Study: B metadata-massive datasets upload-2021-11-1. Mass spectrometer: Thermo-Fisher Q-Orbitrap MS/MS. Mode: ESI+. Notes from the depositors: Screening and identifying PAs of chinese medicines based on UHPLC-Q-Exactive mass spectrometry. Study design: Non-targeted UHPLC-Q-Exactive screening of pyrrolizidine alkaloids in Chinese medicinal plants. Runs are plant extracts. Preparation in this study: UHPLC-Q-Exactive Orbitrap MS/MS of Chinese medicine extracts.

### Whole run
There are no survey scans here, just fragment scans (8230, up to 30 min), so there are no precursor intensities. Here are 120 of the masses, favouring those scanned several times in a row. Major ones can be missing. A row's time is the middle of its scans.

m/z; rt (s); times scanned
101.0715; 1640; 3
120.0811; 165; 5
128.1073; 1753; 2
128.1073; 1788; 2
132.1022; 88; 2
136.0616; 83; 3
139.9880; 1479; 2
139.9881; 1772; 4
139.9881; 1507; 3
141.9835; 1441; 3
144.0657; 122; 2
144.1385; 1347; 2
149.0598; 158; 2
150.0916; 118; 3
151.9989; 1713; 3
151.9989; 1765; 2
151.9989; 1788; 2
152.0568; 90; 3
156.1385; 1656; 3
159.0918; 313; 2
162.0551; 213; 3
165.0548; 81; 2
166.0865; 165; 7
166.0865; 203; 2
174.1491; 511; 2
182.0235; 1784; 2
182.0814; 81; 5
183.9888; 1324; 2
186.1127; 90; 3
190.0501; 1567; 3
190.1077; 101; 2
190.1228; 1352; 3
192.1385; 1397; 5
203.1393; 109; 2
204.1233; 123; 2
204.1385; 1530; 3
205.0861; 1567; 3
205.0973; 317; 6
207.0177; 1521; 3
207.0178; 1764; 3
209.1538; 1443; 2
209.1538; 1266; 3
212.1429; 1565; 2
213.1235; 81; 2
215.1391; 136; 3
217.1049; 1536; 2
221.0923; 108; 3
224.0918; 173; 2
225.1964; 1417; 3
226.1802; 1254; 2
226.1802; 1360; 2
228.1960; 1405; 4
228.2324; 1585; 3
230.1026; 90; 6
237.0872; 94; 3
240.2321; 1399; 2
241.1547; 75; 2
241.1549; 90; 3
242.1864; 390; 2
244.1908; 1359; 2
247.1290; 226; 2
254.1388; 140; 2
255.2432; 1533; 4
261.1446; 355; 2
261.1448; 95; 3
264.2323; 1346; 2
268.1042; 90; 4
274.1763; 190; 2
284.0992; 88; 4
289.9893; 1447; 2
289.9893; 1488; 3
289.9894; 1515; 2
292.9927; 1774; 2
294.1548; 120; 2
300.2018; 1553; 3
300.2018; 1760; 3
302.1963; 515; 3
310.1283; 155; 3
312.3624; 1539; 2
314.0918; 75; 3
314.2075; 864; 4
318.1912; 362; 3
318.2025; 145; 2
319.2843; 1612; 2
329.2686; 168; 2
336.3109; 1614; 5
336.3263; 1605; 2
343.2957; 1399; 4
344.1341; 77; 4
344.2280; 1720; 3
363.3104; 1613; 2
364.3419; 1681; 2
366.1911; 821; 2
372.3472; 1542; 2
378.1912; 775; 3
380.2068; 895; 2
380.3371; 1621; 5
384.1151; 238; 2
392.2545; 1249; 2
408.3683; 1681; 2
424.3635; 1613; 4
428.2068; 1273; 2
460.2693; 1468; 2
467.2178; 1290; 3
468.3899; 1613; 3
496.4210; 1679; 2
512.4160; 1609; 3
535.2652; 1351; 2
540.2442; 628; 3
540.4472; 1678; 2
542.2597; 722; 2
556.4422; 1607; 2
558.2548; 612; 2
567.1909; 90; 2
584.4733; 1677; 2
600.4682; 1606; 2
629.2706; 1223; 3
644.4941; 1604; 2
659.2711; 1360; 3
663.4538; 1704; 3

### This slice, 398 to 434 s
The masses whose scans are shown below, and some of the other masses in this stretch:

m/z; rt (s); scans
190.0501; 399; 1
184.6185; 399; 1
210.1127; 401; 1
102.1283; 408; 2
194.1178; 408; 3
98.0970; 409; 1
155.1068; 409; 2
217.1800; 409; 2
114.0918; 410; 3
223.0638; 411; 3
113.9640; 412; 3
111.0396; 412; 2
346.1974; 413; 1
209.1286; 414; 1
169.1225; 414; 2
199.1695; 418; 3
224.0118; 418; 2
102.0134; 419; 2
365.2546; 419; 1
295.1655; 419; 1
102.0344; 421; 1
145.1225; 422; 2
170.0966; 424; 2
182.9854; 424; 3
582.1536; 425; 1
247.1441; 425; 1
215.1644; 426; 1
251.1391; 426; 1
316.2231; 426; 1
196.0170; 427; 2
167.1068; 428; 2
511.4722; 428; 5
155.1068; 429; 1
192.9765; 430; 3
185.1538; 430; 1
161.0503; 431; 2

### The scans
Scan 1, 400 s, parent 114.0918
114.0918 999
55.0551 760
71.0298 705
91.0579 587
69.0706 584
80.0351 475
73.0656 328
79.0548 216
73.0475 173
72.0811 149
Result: Composition C6H12NO+; not identified further. (p = 0.99).
Peak formulas, by exact mass:
- 55.0551 = C4H7+ (C2H5NO lost)
- 69.0706 = C5H9+ (CH3NO lost)
- 72.0811 = C4H10N+ (C2H2O lost)
- 73.0656 = C4H9O+ (C2H3N lost)
- 79.0548 = C6H7+ (H2O + NH3 lost)
- 114.0918 = C6H12NO+ (precursor)

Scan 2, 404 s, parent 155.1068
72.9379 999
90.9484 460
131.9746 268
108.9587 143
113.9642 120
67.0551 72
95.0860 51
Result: Likely formula C9H14O2 ([M+H]+, ion C9H15O2+). Some main peaks are unassigned, so the spectrum may be mixed.

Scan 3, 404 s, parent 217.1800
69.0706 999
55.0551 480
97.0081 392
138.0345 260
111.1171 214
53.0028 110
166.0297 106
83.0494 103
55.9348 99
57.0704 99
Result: Likely formula C12H24O3 ([M+H]+, ion C12H25O3+). (p = 0.94).
Peak formulas, by exact mass:
- 53.0028 = C3HO+
- 55.0551 = C4H7+
- 57.0704 = C4H9+
- 69.0706 = C5H9+
- 83.0494 = C5H7O+
- 111.1171 = C8H15+
Chance of each structure for C12H24O3 [M+H]+:
- CC(C)C(=O)OCC(C)(C)C(O)C(C)C, p=0.07
- (1-hydroxy-2,2,4-trimethylpentan-3-yl) 2-methylpropanoate, CC(C)C(=O)OC(C(C)C)C(C)(C)CO, p=0.04
- not listed, p=0.89

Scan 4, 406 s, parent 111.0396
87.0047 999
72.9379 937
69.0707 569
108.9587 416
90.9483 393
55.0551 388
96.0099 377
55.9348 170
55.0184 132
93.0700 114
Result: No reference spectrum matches. No formula scored well.

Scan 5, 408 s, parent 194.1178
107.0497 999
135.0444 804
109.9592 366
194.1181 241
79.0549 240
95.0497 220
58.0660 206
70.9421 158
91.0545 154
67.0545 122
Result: Likely formula C11H15NO2 ([M+H]+, ion C11H16NO2+). (p = 0.90).
Peak formulas, by exact mass:
- 58.0660 = C3H8N+
- 67.0545 = C5H7+
- 79.0549 = C6H7+
- 91.0545 = C7H7+
- 95.0497 = C6H7O+ (C5H9NO lost)
- 107.0497 = C7H7O+ (C4H9NO lost)
- 135.0444 = C8H7O2+ (C3H9N lost)
- 194.1181 = C11H16NO2+ (precursor)

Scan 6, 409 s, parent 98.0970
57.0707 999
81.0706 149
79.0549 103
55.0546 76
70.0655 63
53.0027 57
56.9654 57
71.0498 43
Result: Composition C6H12N+; not identified further. (p = 0.91).
Peak formulas, by exact mass:
- 55.0546 = C4H7+ (C2H5N lost)
- 57.0707 = C4H9+ (C2H3N lost)
- 70.0655 = C4H8N+ (C2H4 lost)
- 81.0706 = C6H9+ (NH3 lost)

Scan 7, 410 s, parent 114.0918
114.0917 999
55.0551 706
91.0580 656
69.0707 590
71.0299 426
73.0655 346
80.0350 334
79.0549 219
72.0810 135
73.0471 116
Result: Composition C6H12NO+; not identified further. (p = 0.99).
Peak formulas, by exact mass:
- 55.0551 = C4H7+ (C2H5NO lost)
- 69.0707 = C5H9+ (CH3NO lost)
- 72.0810 = C4H10N+ (C2H2O lost)
- 73.0655 = C4H9O+ (C2H3N lost)
- 79.0549 = C6H7+ (H2O + NH3 lost)
- 114.0917 = C6H12NO+ (precursor)

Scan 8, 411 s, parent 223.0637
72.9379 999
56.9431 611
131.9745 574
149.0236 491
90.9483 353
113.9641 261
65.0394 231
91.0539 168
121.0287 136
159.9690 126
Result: Likely iron adduct ion: FeC8H15N4+. (p = 0.82)

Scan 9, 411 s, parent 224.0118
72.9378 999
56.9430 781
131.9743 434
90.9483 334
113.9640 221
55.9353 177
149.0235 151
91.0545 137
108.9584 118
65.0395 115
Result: Reads as inorganic or metal-containing ion. (p = 0.80)

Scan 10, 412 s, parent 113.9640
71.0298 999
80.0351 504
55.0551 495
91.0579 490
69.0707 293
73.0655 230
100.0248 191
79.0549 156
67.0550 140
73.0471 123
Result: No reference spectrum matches. No formula scored well.

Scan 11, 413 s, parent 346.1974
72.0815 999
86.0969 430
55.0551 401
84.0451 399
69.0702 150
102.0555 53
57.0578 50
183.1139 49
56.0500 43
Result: Tentative composition C15H28N3O6+. The call may need more than this one scan. (p = 0.74).
Peak formulas, by exact mass:
- 55.0551 = C4H7+
- 56.0500 = C3H6N+
- 69.0702 = C5H9+
- 72.0815 = C4H10N+
- 84.0451 = C4H6NO+
- 86.0969 = C5H12N+
- 102.0555 = C4H8NO2+
- 183.1139 = C9H15N2O2+

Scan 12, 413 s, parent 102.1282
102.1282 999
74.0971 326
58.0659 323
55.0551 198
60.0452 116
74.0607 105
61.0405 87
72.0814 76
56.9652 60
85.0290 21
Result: [M+H]+ of C6H15N; best candidate, uncertain: Triethylamine, CCN(CC)CC. (p = 0.57). Class: Organonitrogen compounds.
Peak formulas, by exact mass:
- 55.0551 = C4H7+
- 58.0659 = C3H8N+ (C3H8 lost)
- 72.0814 = C4H10N+ (C2H6 lost)
- 74.0971 = C4H12N+ (C2H4 lost)
- 102.1282 = C6H16N+ (precursor)
Chance of each structure for C6H15N [M+H]+:
- Triethylamine, CCN(CC)CC, p=0.57
- not listed, p=0.43

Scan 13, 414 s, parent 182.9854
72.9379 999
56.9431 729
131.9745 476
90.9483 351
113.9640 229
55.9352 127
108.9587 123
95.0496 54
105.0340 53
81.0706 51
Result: Reads as inorganic or metal-containing ion. (p = 0.80)

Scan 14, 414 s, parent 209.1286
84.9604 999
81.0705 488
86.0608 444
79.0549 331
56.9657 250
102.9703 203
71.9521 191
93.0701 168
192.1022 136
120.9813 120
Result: Tentative composition C11H17N2O2+. Some main peaks are unassigned, so the spectrum may be mixed.

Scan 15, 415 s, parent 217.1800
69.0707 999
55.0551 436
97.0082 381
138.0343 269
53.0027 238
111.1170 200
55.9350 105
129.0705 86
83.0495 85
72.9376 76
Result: Likely formula C12H24O3 ([M+H]+, ion C12H25O3+). (p = 0.94).
Peak formulas, by exact mass:
- 53.0027 = C3HO+
- 55.0551 = C4H7+
- 69.0707 = C5H9+
- 83.0495 = C5H7O+
- 111.1170 = C8H15+
Chance of each structure for C12H24O3 [M+H]+:
- CC(C)C(=O)OCC(C)(C)C(O)C(C)C, p=0.07
- (1-hydroxy-2,2,4-trimethylpentan-3-yl) 2-methylpropanoate, CC(C)C(=O)OC(C(C)C)C(C)(C)CO, p=0.04
- not listed, p=0.89

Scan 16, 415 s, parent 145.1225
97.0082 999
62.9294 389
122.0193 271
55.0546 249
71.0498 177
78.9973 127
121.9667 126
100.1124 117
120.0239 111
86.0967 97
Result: Likely formula C8H16O2 ([M+H]+, ion C8H17O2+). Some main peaks are unassigned, so the spectrum may be mixed.

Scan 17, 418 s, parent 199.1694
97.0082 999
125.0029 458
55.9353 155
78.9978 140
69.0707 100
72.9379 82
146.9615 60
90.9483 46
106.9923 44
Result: Composition C12H23O2+; not identified further. This ion alone may not settle the call. Some main peaks are unassigned, so the spectrum may be mixed.

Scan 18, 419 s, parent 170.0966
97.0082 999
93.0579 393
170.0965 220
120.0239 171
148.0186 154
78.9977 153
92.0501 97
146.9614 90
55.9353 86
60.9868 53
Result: Composition C12H12N+; not identified further.

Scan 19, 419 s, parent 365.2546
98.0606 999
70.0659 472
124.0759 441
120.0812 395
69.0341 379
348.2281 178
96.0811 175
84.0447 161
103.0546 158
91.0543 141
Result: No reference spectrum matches. No formula scored well. Mass differences fit NH3 to 348.2281. By mass alone: 124.0759 C7H10NO+, 120.0812 C8H10N+, 103.0546 C8H7+, 98.0606 C5H8NO+, 96.0811 C6H10N+, 91.0543 C7H7+, 84.0447 C4H6NO+, 69.0341 C4H5O+. Often a marker: 120.0812 (phenylalanine immonium), 84.0447 (glutamate or glutamine fragment); isomers are possible.

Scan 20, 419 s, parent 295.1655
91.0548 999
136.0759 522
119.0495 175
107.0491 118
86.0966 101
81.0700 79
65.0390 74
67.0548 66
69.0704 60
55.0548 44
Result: [M+H]+ of C15H22N2O4; probably H-Tyr-Leu-OH, CC(C)CC(NC(=O)C(N)Cc1ccc(O)cc1)C(=O)O or a near isomer. (p = 0.83). Class: Carboxylic acids and derivatives.
Peak formulas, by exact mass:
- 55.0548 = C4H7+
- 65.0390 = C5H5+
- 67.0548 = C5H7+
- 69.0704 = C5H9+
- 81.0700 = C6H9+
- 86.0966 = C5H12N+
- 91.0548 = C7H7+
- 107.0491 = C7H7O+
- 119.0495 = C8H7O+
- 136.0759 = C8H10NO+
Chance of each structure for C15H22N2O4 [M+H]+:
- H-Tyr-Leu-OH, CC(C)CC(NC(=O)C(N)Cc1ccc(O)cc1)C(=O)O, p=0.18
- not listed, p=0.82

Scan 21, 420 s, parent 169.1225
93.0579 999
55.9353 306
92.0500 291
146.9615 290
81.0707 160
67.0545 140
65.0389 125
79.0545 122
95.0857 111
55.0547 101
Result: Likely formula C10H16O2 ([M+H]+, ion C10H17O2+). Some main peaks are unassigned, so the spectrum may be mixed.

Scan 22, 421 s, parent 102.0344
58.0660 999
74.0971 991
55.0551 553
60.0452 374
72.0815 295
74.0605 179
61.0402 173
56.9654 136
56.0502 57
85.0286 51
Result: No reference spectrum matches. No formula scored well.

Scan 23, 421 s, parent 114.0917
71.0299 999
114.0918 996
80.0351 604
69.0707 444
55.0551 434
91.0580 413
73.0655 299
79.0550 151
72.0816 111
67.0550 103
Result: Composition C6H12NO+; not identified further.

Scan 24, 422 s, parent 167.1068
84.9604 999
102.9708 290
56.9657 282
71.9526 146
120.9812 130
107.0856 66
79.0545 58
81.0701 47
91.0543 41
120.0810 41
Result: Tentative composition C10H15O2+. The call may need more than this one scan. Some main peaks are unassigned, so the spectrum may be mixed.

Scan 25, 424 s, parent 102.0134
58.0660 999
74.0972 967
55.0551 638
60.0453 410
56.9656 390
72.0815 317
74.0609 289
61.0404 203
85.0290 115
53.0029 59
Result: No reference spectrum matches. No formula scored well.

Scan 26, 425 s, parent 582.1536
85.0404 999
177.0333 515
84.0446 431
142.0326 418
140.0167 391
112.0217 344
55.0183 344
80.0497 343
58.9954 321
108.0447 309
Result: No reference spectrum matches. No formula scored well. By mass alone: 108.0447 C6H6NO+, 84.0446 C4H6NO+, 80.0497 C5H6N+, 55.0183 C3H3O+. Often a marker: 84.0446 (glutamate or glutamine fragment); isomers are possible.

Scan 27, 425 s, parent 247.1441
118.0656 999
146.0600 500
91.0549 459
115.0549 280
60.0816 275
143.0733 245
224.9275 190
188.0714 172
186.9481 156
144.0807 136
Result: Hypaphorine, C14H18N2O2, [M+H]+, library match (level 2). SMILES C[N+](C)(C)C(Cc1c[nH]c2ccccc12)C(=O)[O-].
Peak formulas, by exact mass:
- 60.0816 = C3H10N+ protonated trimethylamine
- 91.0549 = C7H7+
- 115.0549 = C9H7+
- 118.0656 = C8H8N+
- 143.0733 = C10H9N+•
- 144.0807 = C10H10N+
- 146.0600 = C9H8NO+
- 188.0714 = C11H10NO2+ (C3H9N lost)

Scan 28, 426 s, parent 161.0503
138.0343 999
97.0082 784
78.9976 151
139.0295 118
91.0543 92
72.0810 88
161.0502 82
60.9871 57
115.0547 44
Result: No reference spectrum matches. No formula scored well.

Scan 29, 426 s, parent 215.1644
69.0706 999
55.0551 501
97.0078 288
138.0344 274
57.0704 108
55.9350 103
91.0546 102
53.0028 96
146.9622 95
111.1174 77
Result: Composition C12H23O3+; not identified further. (p = 0.98).
Peak formulas, by exact mass:
- 53.0028 = C3HO+
- 55.0551 = C4H7+
- 57.0704 = C4H9+
- 69.0706 = C5H9+
- 91.0546 = C7H7+
- 111.1174 = C8H15+

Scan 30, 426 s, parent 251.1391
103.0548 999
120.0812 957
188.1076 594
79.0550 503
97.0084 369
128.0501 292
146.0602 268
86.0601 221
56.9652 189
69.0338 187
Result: Likely formula C13H18N2O3 ([M+H]+, ion C13H19N2O3+). (p = 0.87).
Peak formulas, by exact mass:
- 69.0338 = C4H5O+
- 79.0550 = C6H7+
- 86.0601 = C4H8NO+
- 103.0548 = C8H7+
- 120.0812 = C8H10N+
- 128.0501 = C9H6N+
- 146.0602 = C9H8NO+
- 188.1076 = C12H14NO+ (CH5NO2 lost)
Chance of each structure:
- 2-(4-aminobutanoylamino)-3-phenylpropanoic acid, NCCCC(=O)NC(Cc1ccccc1)C(=O)O as [M+H]+ (in silico), p=0.22
- 2-(but-3-enoylamino)-3-phenylpropanoic acid, C=CCC(=O)NC(Cc1ccccc1)C(=O)O as [M+NH4]+, p=0.05
- not listed, p=0.73

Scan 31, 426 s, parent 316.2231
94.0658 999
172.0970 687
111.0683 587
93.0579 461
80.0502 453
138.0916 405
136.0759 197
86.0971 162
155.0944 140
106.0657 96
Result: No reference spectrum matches. Ranked ion formulas (unconfirmed): C15H30N3O4+ 0.41. By mass alone: 172.0970 C8H14NO3+, 138.0916 C8H12NO+, 136.0759 C8H10NO+, 106.0657 C7H8N+, 94.0658 C6H8N+, 86.0971 C5H12N+. Often a marker: 136.0759 (tyrosine immonium), 86.0971 (leucine or isoleucine immonium); isomers are possible.

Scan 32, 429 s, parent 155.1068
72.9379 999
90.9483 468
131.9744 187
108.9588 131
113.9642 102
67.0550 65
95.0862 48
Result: Likely formula C9H14O2 ([M+H]+, ion C9H15O2+). Some main peaks are unassigned, so the spectrum may be mixed.

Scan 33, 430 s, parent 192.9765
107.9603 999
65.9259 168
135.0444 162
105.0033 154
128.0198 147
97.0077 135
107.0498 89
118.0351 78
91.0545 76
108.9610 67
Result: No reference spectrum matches. No formula scored well.

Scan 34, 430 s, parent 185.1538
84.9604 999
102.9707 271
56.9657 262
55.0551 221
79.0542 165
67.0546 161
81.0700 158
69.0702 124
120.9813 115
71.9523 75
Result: Likely formula C11H20O2 ([M+H]+, ion C11H21O2+). Some main peaks are unassigned, so the spectrum may be mixed.

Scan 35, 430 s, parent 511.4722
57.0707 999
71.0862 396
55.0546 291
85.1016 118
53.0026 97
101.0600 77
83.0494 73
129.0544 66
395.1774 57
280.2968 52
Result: Tentative composition C32H63O4+. (p = 0.75). Class: Fatty Acyls.
Peak formulas, by exact mass:
- 53.0026 = C3HO+
- 55.0546 = C4H7+
- 57.0707 = C4H9+
- 71.0862 = C5H11+
- 83.0494 = C5H7O+
- 85.1016 = C6H13+
- 101.0600 = C5H9O2+
- 129.0544 = C6H9O3+

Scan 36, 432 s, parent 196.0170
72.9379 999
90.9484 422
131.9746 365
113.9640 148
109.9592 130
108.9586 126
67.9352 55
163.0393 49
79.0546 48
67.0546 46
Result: Reads as inorganic or metal-containing ion. (p = 0.80)

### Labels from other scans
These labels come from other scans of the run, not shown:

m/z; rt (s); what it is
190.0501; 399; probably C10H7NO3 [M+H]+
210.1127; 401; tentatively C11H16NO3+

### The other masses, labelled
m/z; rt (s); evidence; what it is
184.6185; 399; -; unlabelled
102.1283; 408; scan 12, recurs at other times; tentatively Triethylamine, C6H15N [M+H]+, usually a lab contaminant (perhaps background, or a peak's tail)
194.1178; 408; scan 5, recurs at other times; probably C11H15NO2 [M+H]+ (perhaps background, or a peak's tail)
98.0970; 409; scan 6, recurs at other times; C6H12N+ (perhaps background, or a peak's tail)
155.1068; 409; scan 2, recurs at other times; probably C9H14O2 [M+H]+ (the spectrum may be mixed) (perhaps background, or a peak's tail)
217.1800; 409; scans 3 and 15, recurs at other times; probably C12H24O3 [M+H]+ (perhaps background, or a peak's tail)
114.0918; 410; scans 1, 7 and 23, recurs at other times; C6H12NO+ (perhaps background, or a peak's tail)
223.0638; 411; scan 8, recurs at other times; probably an iron adduct ion (perhaps background, or a peak's tail)
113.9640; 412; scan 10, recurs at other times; unlabelled (perhaps background, or a peak's tail)
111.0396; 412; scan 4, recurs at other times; unlabelled (perhaps background, or a peak's tail)
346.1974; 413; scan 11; tentatively C15H28N3O6+
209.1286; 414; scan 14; tentatively C11H17N2O2+ (the spectrum may be mixed)
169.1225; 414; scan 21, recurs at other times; probably C10H16O2 [M+H]+ (the spectrum may be mixed) (perhaps background, or a peak's tail)
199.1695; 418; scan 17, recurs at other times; probably C12H23O2+ (the spectrum may be mixed) (perhaps background, or a peak's tail)
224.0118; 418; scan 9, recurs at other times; probably an inorganic or metal-containing ion (perhaps background, or a peak's tail)
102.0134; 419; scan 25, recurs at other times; unlabelled (perhaps background, or a peak's tail)
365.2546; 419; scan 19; unlabelled
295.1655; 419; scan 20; likely H-Tyr-Leu-OH or an isomer, C15H22N2O4 [M+H]+
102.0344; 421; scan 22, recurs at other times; unlabelled (perhaps background, or a peak's tail)
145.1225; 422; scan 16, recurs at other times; probably C8H16O2 [M+H]+ (the spectrum may be mixed) (perhaps background, or a peak's tail)
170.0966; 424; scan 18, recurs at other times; probably C12H12N+ (perhaps background, or a peak's tail)
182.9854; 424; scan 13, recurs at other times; probably an inorganic or metal-containing ion (perhaps background, or a peak's tail)
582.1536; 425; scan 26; unlabelled
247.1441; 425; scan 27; putatively Hypaphorine, C14H18N2O2 [M+H]+
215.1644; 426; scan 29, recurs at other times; C12H23O3+ (perhaps background, or a peak's tail)
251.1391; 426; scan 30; probably C13H18N2O3 [M+H]+
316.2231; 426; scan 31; unlabelled
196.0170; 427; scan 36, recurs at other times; probably an inorganic or metal-containing ion (perhaps background, or a peak's tail)
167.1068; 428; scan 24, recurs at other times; tentatively C10H15O2+ (the spectrum may be mixed) (perhaps background, or a peak's tail)
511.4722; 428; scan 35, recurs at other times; tentatively C32H63O4+ (perhaps background, or a peak's tail)
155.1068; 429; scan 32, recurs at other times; probably C9H14O2 [M+H]+ (the spectrum may be mixed) (perhaps background, or a peak's tail)
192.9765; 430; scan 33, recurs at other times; unlabelled (perhaps background, or a peak's tail)
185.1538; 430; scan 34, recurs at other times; probably C11H20O2 [M+H]+ (the spectrum may be mixed) (perhaps background, or a peak's tail)
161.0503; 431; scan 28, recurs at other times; unlabelled (perhaps background, or a peak's tail)